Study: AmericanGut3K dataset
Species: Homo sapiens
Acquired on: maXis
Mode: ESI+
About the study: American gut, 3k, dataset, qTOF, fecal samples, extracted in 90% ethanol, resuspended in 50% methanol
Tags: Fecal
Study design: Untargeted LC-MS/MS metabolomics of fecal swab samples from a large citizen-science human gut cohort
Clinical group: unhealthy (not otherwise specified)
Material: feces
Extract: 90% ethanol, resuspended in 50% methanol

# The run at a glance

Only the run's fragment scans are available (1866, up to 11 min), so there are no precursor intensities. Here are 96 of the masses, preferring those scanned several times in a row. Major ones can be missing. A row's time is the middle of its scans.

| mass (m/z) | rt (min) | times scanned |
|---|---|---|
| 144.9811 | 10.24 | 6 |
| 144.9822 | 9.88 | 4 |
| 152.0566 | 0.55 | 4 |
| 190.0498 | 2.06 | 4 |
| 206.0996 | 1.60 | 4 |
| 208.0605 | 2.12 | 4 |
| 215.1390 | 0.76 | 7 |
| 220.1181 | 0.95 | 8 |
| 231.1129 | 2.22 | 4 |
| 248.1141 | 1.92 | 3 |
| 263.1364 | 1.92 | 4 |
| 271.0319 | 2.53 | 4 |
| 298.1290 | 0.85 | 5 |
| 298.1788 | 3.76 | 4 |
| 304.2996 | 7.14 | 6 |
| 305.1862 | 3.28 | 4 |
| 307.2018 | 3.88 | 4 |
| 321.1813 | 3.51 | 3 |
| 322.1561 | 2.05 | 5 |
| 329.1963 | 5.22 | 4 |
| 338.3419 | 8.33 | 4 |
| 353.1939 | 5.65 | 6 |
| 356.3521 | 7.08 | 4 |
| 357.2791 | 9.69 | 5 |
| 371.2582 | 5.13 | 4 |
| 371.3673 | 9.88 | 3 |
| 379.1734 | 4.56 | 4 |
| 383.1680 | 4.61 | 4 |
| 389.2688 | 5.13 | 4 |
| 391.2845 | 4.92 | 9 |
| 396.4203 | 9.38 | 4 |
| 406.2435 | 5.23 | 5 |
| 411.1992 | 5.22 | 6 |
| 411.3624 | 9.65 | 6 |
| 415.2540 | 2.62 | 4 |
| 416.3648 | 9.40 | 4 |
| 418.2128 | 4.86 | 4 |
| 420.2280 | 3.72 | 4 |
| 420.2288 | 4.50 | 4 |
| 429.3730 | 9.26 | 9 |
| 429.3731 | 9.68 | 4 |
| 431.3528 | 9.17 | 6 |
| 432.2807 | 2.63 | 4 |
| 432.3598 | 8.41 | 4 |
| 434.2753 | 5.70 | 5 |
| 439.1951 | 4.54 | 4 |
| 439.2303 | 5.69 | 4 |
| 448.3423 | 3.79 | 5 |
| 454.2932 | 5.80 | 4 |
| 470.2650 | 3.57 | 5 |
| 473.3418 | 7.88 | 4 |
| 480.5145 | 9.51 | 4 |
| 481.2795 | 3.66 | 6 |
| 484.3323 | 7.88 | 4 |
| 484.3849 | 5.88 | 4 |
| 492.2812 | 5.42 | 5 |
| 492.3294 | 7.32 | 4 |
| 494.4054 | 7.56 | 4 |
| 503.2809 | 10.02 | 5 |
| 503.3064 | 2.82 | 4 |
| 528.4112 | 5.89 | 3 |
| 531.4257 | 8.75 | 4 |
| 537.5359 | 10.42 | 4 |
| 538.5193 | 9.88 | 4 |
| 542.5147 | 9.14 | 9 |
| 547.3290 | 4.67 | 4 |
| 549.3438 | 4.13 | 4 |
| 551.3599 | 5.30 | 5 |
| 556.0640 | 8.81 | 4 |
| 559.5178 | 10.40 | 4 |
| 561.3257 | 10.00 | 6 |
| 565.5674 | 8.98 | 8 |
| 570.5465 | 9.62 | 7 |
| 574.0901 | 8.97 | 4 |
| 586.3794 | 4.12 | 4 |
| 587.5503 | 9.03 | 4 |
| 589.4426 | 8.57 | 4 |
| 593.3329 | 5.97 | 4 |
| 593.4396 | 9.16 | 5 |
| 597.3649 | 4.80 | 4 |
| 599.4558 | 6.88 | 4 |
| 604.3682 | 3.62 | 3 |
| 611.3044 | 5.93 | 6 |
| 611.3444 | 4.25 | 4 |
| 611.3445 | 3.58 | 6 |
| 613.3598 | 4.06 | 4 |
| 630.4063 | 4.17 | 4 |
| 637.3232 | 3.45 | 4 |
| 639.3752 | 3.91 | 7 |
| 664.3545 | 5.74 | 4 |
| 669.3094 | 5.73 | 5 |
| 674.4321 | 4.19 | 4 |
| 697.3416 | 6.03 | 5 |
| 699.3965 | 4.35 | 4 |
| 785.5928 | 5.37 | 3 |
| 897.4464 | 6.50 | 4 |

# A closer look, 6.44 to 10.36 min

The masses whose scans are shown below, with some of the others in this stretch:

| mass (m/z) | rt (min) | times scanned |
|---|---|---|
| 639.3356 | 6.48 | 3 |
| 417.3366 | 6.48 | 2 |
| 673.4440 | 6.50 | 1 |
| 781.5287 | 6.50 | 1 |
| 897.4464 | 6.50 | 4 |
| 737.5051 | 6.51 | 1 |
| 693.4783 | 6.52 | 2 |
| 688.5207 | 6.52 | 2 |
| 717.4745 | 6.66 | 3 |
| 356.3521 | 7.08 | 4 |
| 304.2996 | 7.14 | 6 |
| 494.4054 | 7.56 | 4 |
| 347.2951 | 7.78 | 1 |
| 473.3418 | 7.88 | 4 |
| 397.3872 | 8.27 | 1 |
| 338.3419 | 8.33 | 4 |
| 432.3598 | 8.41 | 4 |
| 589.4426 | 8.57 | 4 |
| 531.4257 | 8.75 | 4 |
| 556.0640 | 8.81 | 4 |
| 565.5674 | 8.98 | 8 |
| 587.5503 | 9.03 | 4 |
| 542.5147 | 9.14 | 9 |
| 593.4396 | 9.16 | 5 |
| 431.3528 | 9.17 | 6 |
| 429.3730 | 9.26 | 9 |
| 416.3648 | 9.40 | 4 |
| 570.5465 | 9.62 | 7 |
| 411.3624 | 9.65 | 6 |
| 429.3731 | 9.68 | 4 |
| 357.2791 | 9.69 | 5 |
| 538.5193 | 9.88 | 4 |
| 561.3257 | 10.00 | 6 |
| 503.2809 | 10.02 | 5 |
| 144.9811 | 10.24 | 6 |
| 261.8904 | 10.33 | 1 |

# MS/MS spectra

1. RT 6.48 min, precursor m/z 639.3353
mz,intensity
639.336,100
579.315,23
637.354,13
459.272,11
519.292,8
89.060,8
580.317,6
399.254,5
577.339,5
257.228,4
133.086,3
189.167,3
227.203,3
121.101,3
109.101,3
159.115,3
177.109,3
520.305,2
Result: Best ion formula, uncertain: C31H52NaO12+. This scan alone may not settle the call. Confidence 0.79.
Peaks: 639.336: precursor; 519.292: C27H44NaO8+ (loss of C4H8O4); 459.272: C25H40NaO6+ (loss of C6H12O6); 133.086: C6H13O3+; 121.101: C9H13+; 109.101: C8H13+; 89.060: C4H9O2+

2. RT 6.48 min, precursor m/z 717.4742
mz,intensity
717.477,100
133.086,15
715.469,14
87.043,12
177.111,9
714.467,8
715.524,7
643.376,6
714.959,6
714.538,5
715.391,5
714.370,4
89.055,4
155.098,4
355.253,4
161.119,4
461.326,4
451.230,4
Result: Fragments with one fitting formula: 133.086 C6H13O3+. Possible markers: 133.086 (polyethylene glycol unit).

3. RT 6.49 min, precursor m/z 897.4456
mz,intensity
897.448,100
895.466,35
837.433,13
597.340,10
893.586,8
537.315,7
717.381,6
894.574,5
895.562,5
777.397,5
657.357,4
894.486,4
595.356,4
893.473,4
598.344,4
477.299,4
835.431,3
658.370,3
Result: Best ion formula, uncertain: C43H70NaO18+. This scan alone may not settle the call.

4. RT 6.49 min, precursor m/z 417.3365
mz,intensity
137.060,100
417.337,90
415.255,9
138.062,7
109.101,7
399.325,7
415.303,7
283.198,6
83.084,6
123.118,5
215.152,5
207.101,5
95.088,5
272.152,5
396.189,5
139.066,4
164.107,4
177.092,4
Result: Likely formula C27H44O3 ([M+H]+, ion C27H45O3+). Confidence 0.82.
Peaks: 417.337: precursor; 399.325: C27H43O2+ (loss of H2O); 207.101: C12H15O3+; 177.092: C11H13O2+; 137.060: C8H9O2+; 109.101: C8H13+; 83.084: C6H11+

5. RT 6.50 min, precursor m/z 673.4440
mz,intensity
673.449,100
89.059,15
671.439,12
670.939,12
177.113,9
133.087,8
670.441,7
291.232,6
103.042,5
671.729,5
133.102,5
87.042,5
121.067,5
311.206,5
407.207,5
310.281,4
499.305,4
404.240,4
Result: Fragments with one fitting formula: 89.059 C4H9O2+. Possible markers: 89.059 (polyethylene glycol unit).

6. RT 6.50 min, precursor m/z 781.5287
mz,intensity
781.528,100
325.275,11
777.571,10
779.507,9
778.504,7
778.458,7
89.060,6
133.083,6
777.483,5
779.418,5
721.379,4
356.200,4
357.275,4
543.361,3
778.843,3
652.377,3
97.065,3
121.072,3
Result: Best ion formula, uncertain: C38H78NaO14+. Another ion of the same compound would help confirm this.

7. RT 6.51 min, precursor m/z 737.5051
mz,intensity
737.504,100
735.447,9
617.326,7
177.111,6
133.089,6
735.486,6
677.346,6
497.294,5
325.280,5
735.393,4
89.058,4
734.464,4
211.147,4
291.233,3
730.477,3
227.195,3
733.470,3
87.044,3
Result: Best ion formula, uncertain: C36H74NaO13+. Another ion of the same compound would help confirm this.

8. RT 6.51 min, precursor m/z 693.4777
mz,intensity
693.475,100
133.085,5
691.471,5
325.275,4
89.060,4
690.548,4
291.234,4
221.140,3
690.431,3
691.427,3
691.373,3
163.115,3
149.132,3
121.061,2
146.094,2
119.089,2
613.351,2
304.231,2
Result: Best ion formula, uncertain: C36H69O12+. This scan alone may not settle the call.

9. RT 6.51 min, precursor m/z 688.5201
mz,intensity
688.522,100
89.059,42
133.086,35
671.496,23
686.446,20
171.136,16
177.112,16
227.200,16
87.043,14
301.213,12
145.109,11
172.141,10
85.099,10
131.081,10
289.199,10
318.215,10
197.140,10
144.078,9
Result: Best ion formula, uncertain: C34H74NO12+.

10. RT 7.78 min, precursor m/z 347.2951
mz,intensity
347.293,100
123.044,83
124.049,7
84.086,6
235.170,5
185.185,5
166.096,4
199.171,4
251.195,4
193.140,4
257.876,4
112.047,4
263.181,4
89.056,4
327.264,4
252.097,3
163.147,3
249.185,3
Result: Best ion formula, uncertain: C23H39O2+. This scan alone may not settle the call. Confidence 0.74.
Candidates for C23H38O2 [M+H]+, with the chance of each: 4-[(Z)-heptadec-10-enyl]benzene-1,2-diol, CCCCCCC=CCCCCCCCCCc1ccc(O)c(O)c1: 9%; 4-heptadec-8-enylbenzene-1,2-diol, CCCCCCCCC=CCCCCCCCc1ccc(O)c(O)c1: 4%; CCC=CCCCCCCCCCCCCCc1ccc(O)c(O)c1 (in silico): 3%; other: 84%
Peaks: 347.293: precursor; 123.044: C7H7O2+

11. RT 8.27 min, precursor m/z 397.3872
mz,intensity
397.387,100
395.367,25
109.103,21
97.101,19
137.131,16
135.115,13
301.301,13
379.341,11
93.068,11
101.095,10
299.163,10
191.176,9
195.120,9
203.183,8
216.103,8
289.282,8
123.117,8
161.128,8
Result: Fragments with one fitting formula: 161.128 C7H17N2O2+, 123.117 C9H15+, 97.101 C7H13+.

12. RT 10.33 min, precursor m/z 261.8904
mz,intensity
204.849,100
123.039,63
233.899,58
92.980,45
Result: Reads as inorganic or metal-containing ion. Confidence 0.65.

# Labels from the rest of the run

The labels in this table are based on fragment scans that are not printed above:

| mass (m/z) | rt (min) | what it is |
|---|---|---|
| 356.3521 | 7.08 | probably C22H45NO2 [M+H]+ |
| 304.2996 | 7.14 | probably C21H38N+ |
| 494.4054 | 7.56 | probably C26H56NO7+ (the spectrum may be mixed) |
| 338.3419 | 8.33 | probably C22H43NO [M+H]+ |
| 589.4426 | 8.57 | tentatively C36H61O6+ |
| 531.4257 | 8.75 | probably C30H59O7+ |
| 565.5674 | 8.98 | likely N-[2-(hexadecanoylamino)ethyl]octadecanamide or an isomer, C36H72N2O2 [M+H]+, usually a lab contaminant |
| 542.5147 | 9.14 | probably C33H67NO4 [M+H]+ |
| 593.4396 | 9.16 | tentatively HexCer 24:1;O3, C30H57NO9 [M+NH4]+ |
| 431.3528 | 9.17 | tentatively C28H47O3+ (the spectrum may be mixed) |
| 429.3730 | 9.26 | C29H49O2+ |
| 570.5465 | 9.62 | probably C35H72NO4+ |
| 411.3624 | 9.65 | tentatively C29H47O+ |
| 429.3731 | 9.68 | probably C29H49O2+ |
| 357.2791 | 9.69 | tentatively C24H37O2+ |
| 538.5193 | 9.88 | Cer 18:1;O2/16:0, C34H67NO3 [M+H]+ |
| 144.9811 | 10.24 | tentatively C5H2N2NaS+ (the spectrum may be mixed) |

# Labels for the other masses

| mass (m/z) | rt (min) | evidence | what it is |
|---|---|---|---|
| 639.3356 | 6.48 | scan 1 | tentatively C31H52NaO12+ |
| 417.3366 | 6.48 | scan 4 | probably C27H44O3 [M+H]+ |
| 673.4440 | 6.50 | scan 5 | no label |
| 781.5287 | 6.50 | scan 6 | tentatively C38H78NaO14+ |
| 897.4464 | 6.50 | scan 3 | tentatively C43H70NaO18+ |
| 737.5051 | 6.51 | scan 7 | tentatively C36H74NaO13+ |
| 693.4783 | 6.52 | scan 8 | tentatively C36H69O12+ |
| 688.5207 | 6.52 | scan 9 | tentatively C34H74NO12+ |
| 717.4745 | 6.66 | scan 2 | no label |
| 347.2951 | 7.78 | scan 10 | tentatively C23H39O2+ |
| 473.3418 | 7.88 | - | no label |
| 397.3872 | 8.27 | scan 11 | no label |
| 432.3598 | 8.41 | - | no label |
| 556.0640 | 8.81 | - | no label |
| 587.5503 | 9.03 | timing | probably [M+Na]+ of the molecule that gives 565.5674 (likely N-[2-(hexadecanoylamino)ethyl]octadecanamide or an isomer), usually a lab contaminant |
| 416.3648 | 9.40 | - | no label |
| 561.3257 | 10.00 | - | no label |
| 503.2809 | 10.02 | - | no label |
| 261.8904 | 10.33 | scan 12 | probably an inorganic or metal-containing ion |

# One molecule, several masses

- At 8.98 min, 2 masses probably come from one molecule, likely N-[2-(hexadecanoylamino)ethyl]octadecanamide or an isomer (C36H72N2O2), usually a lab contaminant: 565.5674 [M+H]+ and 587.5503 [M+Na]+.